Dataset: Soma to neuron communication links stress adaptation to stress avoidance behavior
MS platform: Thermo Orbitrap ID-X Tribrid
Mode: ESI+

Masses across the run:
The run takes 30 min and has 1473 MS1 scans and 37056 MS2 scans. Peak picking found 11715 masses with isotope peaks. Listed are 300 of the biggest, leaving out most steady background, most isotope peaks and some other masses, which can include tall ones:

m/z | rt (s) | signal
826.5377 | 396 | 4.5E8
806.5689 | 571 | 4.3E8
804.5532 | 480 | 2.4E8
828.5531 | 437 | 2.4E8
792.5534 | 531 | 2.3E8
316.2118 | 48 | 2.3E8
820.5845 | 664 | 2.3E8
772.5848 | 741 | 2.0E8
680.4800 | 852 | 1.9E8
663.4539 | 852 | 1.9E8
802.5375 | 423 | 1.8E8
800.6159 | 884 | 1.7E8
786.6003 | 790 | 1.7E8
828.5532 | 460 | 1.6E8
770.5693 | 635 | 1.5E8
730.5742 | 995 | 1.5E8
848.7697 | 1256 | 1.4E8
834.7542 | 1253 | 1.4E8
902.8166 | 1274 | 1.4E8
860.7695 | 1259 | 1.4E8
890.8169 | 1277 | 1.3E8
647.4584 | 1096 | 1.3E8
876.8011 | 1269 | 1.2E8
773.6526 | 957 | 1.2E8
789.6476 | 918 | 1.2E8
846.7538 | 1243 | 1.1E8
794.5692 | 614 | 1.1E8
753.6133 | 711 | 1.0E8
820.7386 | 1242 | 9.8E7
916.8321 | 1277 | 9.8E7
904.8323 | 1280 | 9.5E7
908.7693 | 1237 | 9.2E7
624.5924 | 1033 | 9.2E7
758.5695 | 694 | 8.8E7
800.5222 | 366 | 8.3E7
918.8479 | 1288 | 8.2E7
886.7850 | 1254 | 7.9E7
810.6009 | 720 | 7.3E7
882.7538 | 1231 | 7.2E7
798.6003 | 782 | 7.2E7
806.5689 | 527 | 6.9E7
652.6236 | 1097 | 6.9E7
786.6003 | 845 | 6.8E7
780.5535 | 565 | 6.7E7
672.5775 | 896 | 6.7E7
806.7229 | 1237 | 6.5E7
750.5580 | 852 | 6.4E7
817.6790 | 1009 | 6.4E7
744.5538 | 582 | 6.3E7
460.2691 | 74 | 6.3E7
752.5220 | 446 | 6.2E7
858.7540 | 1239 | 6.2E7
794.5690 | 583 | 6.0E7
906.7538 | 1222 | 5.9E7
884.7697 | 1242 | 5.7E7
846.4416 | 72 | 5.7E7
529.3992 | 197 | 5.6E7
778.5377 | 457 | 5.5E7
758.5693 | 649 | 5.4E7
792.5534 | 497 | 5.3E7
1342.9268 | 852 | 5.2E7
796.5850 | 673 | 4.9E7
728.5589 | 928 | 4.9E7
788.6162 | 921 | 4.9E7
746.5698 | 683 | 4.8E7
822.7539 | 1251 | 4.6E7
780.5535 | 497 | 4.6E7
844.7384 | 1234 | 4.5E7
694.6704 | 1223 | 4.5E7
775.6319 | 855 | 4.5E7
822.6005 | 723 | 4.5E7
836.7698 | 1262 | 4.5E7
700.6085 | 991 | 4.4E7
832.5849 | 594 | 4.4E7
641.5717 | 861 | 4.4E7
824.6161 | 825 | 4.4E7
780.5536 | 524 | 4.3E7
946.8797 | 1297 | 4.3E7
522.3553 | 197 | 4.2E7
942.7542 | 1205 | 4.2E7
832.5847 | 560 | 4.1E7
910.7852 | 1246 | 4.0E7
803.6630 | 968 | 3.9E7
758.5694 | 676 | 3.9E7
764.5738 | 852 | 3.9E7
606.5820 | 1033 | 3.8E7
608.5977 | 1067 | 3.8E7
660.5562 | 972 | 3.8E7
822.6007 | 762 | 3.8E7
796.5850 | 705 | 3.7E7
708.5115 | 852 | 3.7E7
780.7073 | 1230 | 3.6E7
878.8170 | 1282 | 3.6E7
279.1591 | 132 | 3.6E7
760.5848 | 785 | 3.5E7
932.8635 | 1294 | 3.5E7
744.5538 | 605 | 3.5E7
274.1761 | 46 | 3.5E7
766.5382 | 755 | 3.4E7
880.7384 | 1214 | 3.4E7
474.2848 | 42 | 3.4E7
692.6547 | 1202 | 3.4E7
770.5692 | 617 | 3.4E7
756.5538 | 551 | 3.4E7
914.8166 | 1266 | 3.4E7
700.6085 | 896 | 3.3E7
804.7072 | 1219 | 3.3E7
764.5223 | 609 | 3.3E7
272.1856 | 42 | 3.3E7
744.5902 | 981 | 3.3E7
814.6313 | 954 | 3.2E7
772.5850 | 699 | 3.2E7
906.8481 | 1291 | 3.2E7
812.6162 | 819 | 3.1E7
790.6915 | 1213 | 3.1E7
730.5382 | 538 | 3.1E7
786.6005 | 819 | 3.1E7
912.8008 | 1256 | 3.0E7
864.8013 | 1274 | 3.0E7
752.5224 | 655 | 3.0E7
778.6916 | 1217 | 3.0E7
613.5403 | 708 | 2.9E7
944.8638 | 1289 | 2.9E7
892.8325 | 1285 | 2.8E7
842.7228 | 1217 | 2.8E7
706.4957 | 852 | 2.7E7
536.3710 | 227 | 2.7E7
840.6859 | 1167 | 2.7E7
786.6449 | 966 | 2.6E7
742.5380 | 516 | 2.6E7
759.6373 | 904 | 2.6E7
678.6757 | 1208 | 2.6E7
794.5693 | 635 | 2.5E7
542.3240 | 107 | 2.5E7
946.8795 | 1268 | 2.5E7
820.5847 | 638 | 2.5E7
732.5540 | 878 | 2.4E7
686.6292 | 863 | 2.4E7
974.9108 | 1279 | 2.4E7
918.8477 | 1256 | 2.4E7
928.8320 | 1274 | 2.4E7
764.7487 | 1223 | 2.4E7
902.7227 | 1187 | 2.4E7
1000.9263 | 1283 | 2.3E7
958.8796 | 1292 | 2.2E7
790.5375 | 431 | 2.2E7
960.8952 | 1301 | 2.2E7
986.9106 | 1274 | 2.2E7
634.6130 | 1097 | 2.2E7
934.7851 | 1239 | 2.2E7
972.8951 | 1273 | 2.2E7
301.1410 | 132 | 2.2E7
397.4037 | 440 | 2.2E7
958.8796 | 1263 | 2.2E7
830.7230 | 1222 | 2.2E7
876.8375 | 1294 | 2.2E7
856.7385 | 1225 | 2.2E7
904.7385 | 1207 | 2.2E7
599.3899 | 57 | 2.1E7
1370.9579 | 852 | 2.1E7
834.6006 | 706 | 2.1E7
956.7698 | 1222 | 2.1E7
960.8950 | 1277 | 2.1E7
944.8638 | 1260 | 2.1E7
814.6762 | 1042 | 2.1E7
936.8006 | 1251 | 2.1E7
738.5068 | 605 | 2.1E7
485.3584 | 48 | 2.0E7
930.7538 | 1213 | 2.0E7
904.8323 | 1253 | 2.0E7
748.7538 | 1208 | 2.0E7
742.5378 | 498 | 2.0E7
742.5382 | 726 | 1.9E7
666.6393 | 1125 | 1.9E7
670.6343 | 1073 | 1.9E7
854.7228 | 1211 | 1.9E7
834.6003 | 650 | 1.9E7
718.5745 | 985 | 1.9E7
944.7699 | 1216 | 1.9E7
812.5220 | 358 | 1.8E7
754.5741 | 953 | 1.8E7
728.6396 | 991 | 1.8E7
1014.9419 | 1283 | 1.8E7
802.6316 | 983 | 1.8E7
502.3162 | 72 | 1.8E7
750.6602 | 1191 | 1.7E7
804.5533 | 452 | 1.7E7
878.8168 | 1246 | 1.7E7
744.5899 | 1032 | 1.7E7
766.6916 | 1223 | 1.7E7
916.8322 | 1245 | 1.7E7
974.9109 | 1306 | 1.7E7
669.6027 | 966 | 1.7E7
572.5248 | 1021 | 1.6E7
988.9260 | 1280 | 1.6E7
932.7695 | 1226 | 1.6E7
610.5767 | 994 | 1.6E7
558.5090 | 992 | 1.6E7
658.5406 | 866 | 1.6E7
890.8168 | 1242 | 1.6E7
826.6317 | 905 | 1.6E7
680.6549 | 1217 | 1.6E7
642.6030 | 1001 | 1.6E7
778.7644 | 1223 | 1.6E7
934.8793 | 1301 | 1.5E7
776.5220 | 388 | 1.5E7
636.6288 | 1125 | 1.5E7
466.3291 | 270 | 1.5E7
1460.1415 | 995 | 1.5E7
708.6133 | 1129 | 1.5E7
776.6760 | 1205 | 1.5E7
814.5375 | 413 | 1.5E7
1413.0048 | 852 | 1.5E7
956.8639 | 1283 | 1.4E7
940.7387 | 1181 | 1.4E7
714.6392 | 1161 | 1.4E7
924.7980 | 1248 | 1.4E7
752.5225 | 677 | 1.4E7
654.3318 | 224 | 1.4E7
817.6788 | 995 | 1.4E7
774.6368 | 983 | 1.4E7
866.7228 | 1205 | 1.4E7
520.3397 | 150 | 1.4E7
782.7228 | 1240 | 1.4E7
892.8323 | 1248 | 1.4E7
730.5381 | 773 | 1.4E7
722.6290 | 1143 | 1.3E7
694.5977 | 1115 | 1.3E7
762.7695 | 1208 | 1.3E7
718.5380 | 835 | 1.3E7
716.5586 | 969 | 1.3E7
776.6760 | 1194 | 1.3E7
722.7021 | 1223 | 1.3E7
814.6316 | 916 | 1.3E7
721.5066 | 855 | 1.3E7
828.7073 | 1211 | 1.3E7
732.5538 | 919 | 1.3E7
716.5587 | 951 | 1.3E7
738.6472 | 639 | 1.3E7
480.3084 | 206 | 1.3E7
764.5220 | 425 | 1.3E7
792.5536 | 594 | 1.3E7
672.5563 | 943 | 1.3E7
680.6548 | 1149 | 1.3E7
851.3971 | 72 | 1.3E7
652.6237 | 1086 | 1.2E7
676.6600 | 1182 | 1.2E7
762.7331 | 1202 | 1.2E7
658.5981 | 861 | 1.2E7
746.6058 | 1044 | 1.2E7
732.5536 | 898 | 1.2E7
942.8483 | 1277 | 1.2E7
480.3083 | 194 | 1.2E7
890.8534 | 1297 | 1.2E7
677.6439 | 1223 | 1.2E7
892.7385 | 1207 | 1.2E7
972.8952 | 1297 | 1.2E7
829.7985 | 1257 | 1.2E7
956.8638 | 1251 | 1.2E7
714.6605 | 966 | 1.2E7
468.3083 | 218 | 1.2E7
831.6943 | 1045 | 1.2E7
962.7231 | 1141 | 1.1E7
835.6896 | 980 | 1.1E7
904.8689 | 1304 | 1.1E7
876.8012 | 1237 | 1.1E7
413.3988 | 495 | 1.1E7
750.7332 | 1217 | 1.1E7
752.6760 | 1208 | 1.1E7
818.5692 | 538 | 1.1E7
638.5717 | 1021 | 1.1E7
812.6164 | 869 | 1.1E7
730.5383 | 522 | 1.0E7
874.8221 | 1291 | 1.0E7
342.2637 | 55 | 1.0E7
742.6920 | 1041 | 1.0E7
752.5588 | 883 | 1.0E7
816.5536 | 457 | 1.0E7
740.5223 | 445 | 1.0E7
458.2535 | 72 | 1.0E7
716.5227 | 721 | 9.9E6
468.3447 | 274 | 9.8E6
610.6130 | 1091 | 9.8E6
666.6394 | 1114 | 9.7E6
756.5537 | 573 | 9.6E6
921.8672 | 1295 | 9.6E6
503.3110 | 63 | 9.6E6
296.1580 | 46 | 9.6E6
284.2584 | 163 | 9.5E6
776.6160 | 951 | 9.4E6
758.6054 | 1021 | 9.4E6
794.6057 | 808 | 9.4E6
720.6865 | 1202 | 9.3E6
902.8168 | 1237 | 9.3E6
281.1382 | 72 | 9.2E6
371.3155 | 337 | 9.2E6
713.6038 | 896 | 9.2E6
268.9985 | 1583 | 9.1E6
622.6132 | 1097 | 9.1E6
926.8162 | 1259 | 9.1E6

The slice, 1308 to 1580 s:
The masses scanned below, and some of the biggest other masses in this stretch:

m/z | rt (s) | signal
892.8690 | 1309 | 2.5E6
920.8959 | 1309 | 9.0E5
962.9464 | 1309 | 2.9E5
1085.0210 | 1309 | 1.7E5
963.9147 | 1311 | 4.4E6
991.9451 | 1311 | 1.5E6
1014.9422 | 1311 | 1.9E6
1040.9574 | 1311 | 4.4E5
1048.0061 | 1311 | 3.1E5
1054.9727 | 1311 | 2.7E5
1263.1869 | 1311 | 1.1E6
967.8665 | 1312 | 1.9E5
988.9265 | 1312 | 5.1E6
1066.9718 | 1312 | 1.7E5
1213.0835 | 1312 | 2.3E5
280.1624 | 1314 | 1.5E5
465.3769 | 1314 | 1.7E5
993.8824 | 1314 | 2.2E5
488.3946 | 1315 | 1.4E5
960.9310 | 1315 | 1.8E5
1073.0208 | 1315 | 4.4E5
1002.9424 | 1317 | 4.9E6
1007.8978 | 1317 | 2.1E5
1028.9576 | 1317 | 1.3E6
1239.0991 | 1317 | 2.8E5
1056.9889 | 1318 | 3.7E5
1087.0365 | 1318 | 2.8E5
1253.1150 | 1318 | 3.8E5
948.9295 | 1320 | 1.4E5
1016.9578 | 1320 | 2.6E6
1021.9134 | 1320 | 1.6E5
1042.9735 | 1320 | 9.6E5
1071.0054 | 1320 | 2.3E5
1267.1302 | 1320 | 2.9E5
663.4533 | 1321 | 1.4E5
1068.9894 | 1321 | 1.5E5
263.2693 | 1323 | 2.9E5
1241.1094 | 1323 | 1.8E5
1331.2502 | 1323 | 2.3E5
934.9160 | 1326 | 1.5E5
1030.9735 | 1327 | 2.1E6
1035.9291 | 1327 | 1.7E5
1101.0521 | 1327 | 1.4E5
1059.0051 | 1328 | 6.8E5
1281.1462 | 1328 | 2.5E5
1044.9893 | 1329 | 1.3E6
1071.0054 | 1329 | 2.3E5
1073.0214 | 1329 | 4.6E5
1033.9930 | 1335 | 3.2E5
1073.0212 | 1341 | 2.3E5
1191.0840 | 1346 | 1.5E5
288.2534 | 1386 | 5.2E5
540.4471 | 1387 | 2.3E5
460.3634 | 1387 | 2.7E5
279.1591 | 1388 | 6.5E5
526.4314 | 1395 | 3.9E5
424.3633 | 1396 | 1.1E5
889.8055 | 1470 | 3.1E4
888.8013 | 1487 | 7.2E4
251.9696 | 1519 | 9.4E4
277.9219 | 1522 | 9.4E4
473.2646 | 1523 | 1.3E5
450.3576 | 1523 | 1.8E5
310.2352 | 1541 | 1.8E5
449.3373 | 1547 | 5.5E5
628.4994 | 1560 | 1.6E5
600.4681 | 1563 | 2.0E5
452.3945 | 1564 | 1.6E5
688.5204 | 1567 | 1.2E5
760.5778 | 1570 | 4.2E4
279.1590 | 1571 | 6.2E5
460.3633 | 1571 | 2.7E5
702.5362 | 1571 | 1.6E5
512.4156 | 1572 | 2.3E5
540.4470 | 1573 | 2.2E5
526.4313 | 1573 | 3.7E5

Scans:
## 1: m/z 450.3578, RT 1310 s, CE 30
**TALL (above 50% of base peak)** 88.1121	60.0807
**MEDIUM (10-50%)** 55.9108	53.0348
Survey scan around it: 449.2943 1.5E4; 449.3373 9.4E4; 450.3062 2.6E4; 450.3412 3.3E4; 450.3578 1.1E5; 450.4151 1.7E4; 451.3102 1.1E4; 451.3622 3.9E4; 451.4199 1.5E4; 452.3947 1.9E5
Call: Tentative composition C27H48NO4+. A better scan would help confirm this.
Fragment ions:
- m/z 60.0807 C3H10N+
- m/z 88.1121 C5H14N+

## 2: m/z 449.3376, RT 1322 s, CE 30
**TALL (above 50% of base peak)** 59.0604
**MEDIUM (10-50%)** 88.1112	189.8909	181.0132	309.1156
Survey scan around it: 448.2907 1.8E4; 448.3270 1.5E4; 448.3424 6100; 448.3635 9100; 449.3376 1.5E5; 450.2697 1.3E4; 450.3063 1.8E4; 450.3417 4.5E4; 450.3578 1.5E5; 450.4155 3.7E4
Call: Tentative composition C26H45N2O4+. A better scan would help confirm this.
Fragment ions:
- m/z 59.0604 C2H7N2+
- m/z 88.1112 C5H14N+

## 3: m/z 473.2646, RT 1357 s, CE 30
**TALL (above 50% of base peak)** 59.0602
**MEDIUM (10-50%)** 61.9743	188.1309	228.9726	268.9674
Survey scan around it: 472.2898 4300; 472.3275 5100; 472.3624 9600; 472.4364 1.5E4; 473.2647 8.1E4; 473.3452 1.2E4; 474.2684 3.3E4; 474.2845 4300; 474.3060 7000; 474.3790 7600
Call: Fragments with one fitting formula: 59.0602 C2H7N2+. Formula candidates: C26H37N2O6+, score 0.17.

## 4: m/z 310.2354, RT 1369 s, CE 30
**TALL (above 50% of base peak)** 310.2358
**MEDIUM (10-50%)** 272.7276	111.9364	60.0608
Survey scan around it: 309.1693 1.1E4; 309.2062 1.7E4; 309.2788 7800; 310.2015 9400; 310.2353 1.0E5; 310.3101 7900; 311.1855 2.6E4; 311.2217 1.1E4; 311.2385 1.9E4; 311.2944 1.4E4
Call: Ion formula C16H33NNaO3+; adduct and structure open. This ion alone may not settle the call. Some main peaks are unassigned, so the spectrum may be mixed.

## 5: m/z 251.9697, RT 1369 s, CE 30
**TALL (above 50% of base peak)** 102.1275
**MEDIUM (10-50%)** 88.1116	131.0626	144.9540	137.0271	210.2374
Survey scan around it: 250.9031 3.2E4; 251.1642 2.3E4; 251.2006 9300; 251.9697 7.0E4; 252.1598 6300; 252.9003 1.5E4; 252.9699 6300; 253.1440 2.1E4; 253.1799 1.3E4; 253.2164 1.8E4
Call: Not annotated.

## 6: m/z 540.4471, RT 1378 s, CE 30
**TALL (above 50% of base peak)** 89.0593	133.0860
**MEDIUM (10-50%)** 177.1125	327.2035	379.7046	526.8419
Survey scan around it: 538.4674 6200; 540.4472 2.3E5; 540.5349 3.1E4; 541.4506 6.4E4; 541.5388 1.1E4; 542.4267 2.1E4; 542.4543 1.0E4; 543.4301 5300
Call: Tentatively CCCCCCCCCCCCCCOCCOCCOCCOCCOCCOCCOCCO or a related isomer (C28H58O8, [M+NH4]+). Likely class: Organooxygen compounds.

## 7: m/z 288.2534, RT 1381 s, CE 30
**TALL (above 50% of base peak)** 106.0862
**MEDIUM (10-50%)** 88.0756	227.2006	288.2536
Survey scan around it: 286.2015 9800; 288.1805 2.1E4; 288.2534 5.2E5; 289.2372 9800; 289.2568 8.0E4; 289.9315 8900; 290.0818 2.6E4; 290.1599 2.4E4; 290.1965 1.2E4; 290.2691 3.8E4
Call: Level 2: Lauryl diethanolamide | C16H33NO3 | [M+H]+ | C(CCCCCCCC)CCC(=O)N(CCO)CCO Chain, branch and double-bond positions are not determined. Class: Lipids and lipid-like molecules / Fatty Acyls.
Fragment ions:
- m/z 88.0756 C4H10NO+
- m/z 106.0862 C4H12NO2+
- m/z 227.2006 C14H27O2+ (C2H7NO lost)
- m/z 288.2536 C16H34NO3+ precursor

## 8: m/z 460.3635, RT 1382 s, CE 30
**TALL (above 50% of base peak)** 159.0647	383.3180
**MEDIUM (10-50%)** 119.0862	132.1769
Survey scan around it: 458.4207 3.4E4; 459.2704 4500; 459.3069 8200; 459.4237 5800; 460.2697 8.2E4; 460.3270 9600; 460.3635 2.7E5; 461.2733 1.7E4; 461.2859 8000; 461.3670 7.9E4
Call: Tentative composition C25H50NO6+.
Fragment ions:
- m/z 119.0862 C9H11+
- m/z 159.0647 C7H11O4+

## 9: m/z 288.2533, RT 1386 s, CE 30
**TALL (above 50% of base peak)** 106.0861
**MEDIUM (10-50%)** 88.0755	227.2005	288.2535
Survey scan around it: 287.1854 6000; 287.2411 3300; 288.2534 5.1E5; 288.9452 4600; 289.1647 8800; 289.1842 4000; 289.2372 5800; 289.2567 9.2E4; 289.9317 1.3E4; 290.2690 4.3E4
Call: [M+H]+, C16H33NO3, CCCCCCCCCCCC(=O)N(CCO)CCO, Lauryl diethanolamide [level 2] Chain isomers are possible. Belongs to Lipids and lipid-like molecules / Fatty Acyls.
Fragment ions:
- m/z 88.0755 C4H10NO+
- m/z 106.0861 C4H12NO2+
- m/z 227.2005 C14H27O2+ (C2H7NO lost)
- m/z 288.2535 C16H34NO3+ precursor

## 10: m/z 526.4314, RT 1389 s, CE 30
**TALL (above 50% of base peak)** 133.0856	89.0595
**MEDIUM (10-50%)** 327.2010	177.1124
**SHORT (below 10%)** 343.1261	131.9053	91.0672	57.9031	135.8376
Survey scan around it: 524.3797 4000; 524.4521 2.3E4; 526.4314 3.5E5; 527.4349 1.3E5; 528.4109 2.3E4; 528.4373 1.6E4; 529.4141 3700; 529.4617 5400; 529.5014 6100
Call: Likely formula C27H56O8 ([M+NH4]+, ion C27H60NO8+). Likely class: Organooxygen compounds.
Ranked candidates for C27H56O8 [M+NH4]+:
- CCCCCCCCCCCCCOCCOCCOCCOCCOCCOCCOCCO: 0.19
- CCCCCCCCCCCC(C)OCCOCCOCCOCCOCCOCCOCCO (in silico): 0.10
- not listed: 0.71
Fragment ions:
- m/z 327.2010 C14H31O8+

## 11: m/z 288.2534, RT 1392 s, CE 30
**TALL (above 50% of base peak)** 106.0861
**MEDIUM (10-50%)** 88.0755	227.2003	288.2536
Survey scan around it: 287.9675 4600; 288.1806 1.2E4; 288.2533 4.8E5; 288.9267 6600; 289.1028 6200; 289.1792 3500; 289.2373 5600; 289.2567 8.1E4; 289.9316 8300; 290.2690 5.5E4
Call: C16H33NO3, seen as [M+H]+. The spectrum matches Lauryl diethanolamide, CCCCCCCCCCCC(=O)N(CCO)CCO (MSI level 2). Branching and double-bond position are not determined by this spectrum. Class: Fatty Acyls.
Fragment ions:
- m/z 88.0755 C4H10NO+
- m/z 106.0861 C4H12NO2+
- m/z 227.2003 C14H27O2+ (C2H7NO lost)
- m/z 288.2536 C16H34NO3+ precursor

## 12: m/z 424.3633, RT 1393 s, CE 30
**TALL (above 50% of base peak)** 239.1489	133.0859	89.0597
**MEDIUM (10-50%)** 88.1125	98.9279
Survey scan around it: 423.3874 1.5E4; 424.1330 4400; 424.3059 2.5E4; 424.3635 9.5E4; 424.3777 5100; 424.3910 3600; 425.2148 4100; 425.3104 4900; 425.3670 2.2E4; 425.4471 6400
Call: Ion formula C22H50NO6+; adduct and structure open. Likely class: Organooxygen compounds.
Fragment ions:
- m/z 239.1489 C10H23O6+

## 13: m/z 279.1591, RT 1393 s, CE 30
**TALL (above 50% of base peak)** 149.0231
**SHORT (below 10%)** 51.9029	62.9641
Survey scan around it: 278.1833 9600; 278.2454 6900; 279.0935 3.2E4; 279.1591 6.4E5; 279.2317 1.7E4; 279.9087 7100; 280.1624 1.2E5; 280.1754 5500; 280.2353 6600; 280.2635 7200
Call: Ion formula C16H23O4+; adduct and structure open. Likely class: Benzene and substituted derivatives.
Ranked candidates for C16H22O4 [M+H]+:
- Dibutyl phthalate, CCCCOC(=O)c1ccccc1C(=O)OCCCC: 0.26
- Diisobutyl phthalate, CC(C)COC(=O)c1ccccc1C(=O)OCC(C)C: 0.05
- Octyl hydrogen phthalate, CCCCCCCCOC(=O)c1ccccc1C(=O)O: 0.05
- not listed: 0.64
Fragment ions:
- m/z 149.0231 C8H5O3+

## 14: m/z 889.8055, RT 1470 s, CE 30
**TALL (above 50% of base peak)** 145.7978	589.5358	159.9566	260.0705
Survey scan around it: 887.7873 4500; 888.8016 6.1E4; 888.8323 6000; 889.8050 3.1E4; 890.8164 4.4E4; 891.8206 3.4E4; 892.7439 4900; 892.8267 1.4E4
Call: Ion formula C56H106NO6+; adduct and structure open. What was isolated is the M+1 isotope of that ion.

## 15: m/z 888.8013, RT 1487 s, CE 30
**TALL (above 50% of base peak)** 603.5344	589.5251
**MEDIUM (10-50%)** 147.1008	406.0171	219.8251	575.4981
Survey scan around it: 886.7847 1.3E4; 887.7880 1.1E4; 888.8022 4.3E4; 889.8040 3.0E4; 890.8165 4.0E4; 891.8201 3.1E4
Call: Ion formula C56H106NO6+; adduct and structure open. Likely class: Glycerolipids.
Fragment ions:
- m/z 147.1008 C7H15O3+
- m/z 603.5344 C39H71O4+

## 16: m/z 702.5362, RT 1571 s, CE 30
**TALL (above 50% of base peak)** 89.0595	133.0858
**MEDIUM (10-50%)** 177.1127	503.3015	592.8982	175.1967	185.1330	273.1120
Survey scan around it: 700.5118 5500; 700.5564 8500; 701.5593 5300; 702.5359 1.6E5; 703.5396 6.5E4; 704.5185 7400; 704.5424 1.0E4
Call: Likely formula C35H72O12 ([M+NH4]+, ion C35H76NO12+). Likely class: Organooxygen compounds.
Ranked candidates for C35H72O12 [M+NH4]+:
- CCCCCCCCCCCCCOCCOCCOCCOCCOCCOCCOCCOCCOCCOCCOCCO: 0.46
- CC(C)CCCCCCCCCCOCCOCCOCCOCCOCCOCCOCCOCCOCCOCCOCCO: 0.04
- not listed: 0.50
Fragment ions:
- m/z 89.0595 C4H9O2+
- m/z 133.0858 C6H13O3+
- m/z 177.1127 C8H17O4+
- m/z 185.1330 C14H17+
- m/z 273.1120 C16H17O4+

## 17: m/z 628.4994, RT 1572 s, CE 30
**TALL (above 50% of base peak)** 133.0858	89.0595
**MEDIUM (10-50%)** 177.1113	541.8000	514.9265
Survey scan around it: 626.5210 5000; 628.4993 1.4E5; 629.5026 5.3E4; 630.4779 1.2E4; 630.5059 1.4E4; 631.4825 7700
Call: Likely formula C32H66O10 ([M+NH4]+, ion C32H70NO10+). Likely class: Organooxygen compounds.
Ranked candidates for C32H66O10 [M+NH4]+:
- CCCCCCCCCCCCCCOCCOCCOCCOCCOCCOCCOCCOCCOCCO: 0.29
- CCCCCCCCOCCOCCOCCOCCOCCOCCOCCOCCOCCOCCCCCC: 0.06
- CCCCCCCOCCOCCOCCOCCOCCOCCOCCOCCOCCOCCCCCCC: 0.05
- not listed: 0.60
Fragment ions:
- m/z 89.0595 C4H9O2+
- m/z 133.0858 C6H13O3+
- m/z 177.1113 C8H17O4+

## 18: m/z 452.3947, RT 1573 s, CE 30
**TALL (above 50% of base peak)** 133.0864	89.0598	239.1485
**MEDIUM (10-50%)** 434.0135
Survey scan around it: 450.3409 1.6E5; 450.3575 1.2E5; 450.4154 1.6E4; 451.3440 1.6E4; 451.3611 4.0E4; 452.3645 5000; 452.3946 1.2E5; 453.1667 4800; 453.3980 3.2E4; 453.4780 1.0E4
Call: Tentatively CCCCCCCCCCCCCCOCCOCCOCCOCCOCCO or a related isomer (C24H50O6, [M+NH4]+). Likely class: Organooxygen compounds.
Fragment ions:
- m/z 239.1485 C10H23O6+

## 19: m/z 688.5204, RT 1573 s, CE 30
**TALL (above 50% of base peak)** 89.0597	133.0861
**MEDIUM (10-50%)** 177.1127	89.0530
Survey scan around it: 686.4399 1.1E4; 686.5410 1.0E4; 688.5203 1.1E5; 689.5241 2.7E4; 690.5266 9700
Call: Tentatively CCCCCCCCCCCCOCCOCCOCCOCCOCCOCCOCCOCCOCCOCCOCCO or a related isomer (C34H70O12, [M+NH4]+). Likely class: Organooxygen compounds.
Fragment ions:
- m/z 89.0597 C4H9O2+
- m/z 133.0861 C6H13O3+
- m/z 177.1127 C8H17O4+

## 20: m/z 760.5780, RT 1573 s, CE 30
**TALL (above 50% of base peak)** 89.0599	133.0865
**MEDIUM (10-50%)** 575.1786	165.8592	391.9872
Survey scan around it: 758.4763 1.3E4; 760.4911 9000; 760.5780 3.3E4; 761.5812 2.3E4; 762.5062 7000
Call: Likely formula C38H78O13 ([M+NH4]+, ion C38H82NO13+).
Ranked candidates for C38H78O13 [M+NH4]+:
- CCCCCCCCCCCCCCOCCOCCOCCOCCOCCOCCOCCOCCOCCOCCOCCOCCO: 0.18
- CCCCCCCCOCCOCCOCCOCCOCCOCCOCCOCCOCCOCCOCCOCCOCCCCCC: 0.04
- CCCCCCCOCCOCCOCCOCCOCCOCCOCCOCCOCCOCCOCCOCCOCCCCCCC: 0.04
- not listed: 0.74
Fragment ions:
- m/z 89.0599 C4H9O2+
- m/z 133.0865 C6H13O3+

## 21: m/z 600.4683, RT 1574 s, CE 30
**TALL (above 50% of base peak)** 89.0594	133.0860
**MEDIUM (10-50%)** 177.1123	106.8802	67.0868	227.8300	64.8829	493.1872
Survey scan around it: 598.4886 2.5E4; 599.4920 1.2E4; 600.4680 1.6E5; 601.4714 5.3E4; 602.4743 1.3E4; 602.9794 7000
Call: [M+NH4]+ of C30H62O10; probably Polidocanol, CCCCCCCCCCCCOCCOCCOCCOCCOCCOCCOCCOCCOCCO or a near isomer. Likely class: Organooxygen compounds.
Fragment ions:
- m/z 89.0594 C4H9O2+
- m/z 133.0860 C6H13O3+
- m/z 177.1123 C8H17O4+

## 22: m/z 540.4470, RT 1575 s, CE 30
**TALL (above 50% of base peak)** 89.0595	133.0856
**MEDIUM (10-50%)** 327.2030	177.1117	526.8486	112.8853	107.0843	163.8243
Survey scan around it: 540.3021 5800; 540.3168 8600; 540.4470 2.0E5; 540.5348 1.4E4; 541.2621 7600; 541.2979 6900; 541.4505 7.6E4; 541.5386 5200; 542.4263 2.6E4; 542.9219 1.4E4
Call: Tentatively CCCCCCCCCCCCCCOCCOCCOCCOCCOCCOCCOCCO or a related isomer (C28H58O8, [M+NH4]+). Likely class: Organooxygen compounds.

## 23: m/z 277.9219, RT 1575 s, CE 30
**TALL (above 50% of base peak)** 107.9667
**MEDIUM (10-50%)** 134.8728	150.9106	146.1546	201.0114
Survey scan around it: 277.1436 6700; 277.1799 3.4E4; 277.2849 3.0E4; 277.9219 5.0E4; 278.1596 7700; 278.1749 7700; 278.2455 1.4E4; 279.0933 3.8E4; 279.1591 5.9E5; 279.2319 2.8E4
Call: Likely inorganic or metal-containing ion. The spectrum may be mixed.

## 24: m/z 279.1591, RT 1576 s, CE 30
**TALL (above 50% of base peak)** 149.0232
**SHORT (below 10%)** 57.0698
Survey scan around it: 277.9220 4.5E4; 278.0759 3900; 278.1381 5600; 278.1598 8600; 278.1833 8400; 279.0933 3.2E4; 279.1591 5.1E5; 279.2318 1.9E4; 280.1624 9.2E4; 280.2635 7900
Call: Ion formula C16H23O4+; adduct and structure open. Likely class: Benzene and substituted derivatives.
Fragment ions:
- m/z 57.0698 C4H9+
- m/z 149.0232 C8H5O3+

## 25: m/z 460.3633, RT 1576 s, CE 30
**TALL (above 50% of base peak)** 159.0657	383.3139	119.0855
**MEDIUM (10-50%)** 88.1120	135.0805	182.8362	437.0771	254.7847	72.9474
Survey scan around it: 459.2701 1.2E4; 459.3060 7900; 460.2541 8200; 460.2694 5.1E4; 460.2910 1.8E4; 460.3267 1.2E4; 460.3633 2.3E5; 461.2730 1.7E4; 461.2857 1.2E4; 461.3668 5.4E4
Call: Ion formula C25H50NO6+; adduct and structure open. Likely class: Glycerolipids.
Fragment ions:
- m/z 119.0855 C9H11+
- m/z 135.0805 C9H11O+
- m/z 159.0657 C7H11O4+
- m/z 383.3139 C23H43O4+ (C2H7NO2 lost)

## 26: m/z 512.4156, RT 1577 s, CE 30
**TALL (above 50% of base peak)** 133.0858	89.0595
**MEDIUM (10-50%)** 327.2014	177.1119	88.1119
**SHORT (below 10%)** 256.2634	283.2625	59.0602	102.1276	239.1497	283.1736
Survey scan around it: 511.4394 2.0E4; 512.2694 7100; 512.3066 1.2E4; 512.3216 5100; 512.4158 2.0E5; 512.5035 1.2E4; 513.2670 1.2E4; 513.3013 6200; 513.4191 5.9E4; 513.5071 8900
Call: Likely formula C26H54O8 ([M+NH4]+, ion C26H58NO8+). Likely class: Organooxygen compounds.
Fragment ions:
- m/z 89.0595 C4H9O2+
- m/z 133.0858 C6H13O3+
- m/z 177.1119 C8H17O4+
- m/z 256.2634 C16H34NO+
- m/z 327.2014 C14H31O8+

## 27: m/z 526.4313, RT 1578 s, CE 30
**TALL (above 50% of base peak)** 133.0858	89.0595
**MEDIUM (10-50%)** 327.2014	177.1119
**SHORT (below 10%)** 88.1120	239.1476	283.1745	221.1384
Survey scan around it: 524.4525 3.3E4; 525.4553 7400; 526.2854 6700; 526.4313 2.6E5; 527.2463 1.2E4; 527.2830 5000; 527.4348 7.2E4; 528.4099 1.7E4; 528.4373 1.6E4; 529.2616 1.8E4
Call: Likely formula C27H56O8 ([M+NH4]+, ion C27H60NO8+). Likely class: Organooxygen compounds.
Ranked candidates for C27H56O8 [M+NH4]+:
- CCCCCCCCCCCCCOCCOCCOCCOCCOCCOCCOCCO: 0.19
- CCCCCCCCCCCC(C)OCCOCCOCCOCCOCCOCCOCCO (in silico): 0.10
- not listed: 0.71
Fragment ions:
- m/z 239.1476 C10H23O6+
- m/z 283.1745 C12H27O7+
- m/z 327.2014 C14H31O8+

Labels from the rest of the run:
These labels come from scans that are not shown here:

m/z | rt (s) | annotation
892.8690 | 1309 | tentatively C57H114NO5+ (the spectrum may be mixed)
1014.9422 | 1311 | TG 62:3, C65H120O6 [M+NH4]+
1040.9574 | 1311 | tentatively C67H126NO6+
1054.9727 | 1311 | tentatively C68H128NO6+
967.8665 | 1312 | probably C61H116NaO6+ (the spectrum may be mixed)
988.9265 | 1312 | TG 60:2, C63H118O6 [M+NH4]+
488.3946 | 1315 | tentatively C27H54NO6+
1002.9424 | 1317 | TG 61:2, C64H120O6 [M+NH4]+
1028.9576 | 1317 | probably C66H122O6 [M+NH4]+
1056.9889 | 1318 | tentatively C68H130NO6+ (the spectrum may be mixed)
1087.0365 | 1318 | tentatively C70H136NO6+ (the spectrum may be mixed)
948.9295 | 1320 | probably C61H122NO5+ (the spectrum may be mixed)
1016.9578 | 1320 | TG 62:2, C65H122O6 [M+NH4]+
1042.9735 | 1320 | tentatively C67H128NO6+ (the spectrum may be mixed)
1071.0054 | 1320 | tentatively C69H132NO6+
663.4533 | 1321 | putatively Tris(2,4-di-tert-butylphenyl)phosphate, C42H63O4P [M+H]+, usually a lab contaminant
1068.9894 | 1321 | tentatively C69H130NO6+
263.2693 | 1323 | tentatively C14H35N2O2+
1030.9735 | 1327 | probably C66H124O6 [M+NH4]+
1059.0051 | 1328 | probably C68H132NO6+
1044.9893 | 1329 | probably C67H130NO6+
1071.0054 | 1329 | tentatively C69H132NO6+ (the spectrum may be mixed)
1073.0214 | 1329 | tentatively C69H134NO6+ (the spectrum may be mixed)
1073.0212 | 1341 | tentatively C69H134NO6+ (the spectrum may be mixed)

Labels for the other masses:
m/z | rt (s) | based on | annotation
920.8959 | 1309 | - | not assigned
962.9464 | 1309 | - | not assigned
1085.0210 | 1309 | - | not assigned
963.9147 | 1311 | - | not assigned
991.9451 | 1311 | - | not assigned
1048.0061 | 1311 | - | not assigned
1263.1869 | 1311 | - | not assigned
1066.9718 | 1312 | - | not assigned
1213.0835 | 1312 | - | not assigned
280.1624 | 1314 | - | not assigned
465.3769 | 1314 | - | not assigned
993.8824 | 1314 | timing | probably [M+Na]+ of the molecule that gives 988.9265 (TG 60:2)
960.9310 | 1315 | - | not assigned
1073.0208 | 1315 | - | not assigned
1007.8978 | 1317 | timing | probably [M+Na]+ of the molecule that gives 1002.9424 (TG 61:2)
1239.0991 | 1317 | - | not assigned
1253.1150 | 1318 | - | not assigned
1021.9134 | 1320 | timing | probably [M+Na]+ of the molecule that gives 1016.9578 (TG 62:2)
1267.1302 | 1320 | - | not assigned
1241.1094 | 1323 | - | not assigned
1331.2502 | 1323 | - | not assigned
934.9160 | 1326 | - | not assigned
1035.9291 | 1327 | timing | probably [M+Na]+ of the molecule that gives 1030.9735 (C66H124O6)
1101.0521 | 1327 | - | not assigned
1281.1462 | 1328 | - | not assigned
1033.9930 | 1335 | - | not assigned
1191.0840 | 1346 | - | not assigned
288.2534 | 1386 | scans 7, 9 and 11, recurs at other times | putatively Lauryl diethanolamide or an isomer, C16H33NO3 [M+H]+, usually a lab contaminant (perhaps background, or a peak's tail)
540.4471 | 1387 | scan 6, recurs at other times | tentatively CCCCCCCCCCCCCCOCCOCCOCCOCCOCCOCCOCCO or an isomer, C28H58O8 [M+NH4]+, usually a lab contaminant (perhaps background, or a peak's tail)
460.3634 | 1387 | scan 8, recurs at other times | tentatively C25H50NO6+ (perhaps background, or a peak's tail)
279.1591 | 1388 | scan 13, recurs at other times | C16H23O4+ (perhaps background, or a peak's tail)
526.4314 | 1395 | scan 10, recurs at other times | probably C27H56O8 [M+NH4]+ (perhaps background, or a peak's tail)
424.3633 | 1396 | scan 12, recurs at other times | C22H50NO6+ (perhaps background, or a peak's tail)
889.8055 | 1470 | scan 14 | perhaps an isotope peak of C56H106NO6+
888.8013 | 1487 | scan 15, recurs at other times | C56H106NO6+ (perhaps background, or a peak's tail)
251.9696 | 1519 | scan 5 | not assigned
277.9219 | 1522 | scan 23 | probably an inorganic or metal-containing ion
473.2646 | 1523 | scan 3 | not assigned
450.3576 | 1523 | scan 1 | tentatively C27H48NO4+
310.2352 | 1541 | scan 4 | probably C16H33NNaO3+ (the spectrum may be mixed)
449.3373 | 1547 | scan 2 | tentatively C26H45N2O4+
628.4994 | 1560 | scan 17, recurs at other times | probably C32H66O10 [M+NH4]+ (perhaps background, or a peak's tail)
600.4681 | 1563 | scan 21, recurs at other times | likely Polidocanol or an isomer, C30H62O10 [M+NH4]+, usually a lab contaminant (perhaps background, or a peak's tail)
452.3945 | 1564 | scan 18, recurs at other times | tentatively CCCCCCCCCCCCCCOCCOCCOCCOCCOCCO or an isomer, C24H50O6 [M+NH4]+, usually a lab contaminant (perhaps background, or a peak's tail)
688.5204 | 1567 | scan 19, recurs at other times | tentatively CCCCCCCCCCCCOCCOCCOCCOCCOCCOCCOCCOCCOCCOCCOCCO or an isomer, C34H70O12 [M+NH4]+, usually a lab contaminant (perhaps background, or a peak's tail)
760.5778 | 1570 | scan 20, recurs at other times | probably C38H78O13 [M+NH4]+ (perhaps background, or a peak's tail)
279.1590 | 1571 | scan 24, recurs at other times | C16H23O4+ (perhaps background, or a peak's tail)
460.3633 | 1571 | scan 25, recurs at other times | C25H50NO6+ (perhaps background, or a peak's tail)
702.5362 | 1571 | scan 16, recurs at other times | probably C35H72O12 [M+NH4]+ (perhaps background, or a peak's tail)
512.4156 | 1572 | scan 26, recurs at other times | probably C26H54O8 [M+NH4]+ (perhaps background, or a peak's tail)
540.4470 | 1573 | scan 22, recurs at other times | tentatively CCCCCCCCCCCCCCOCCOCCOCCOCCOCCOCCOCCO or an isomer, C28H58O8 [M+NH4]+, usually a lab contaminant (perhaps background, or a peak's tail)
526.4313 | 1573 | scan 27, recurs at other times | probably C27H56O8 [M+NH4]+ (perhaps background, or a peak's tail)

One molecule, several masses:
- At 1312 s, 2 masses probably come from one molecule, TG 60:2 (C63H118O6): 988.9265 [M+NH4]+ and 993.8824 [M+Na]+.
- At 1317 s, 2 masses probably come from one molecule, TG 61:2 (C64H120O6): 1002.9424 [M+NH4]+ and 1007.8978 [M+Na]+.
- At 1320 s, 2 masses probably come from one molecule, TG 62:2 (C65H122O6): 1016.9578 [M+NH4]+ and 1021.9134 [M+Na]+.
- At 1327 s, 2 masses probably come from one molecule, C66H124O6: 1030.9735 [M+NH4]+ and 1035.9291 [M+Na]+.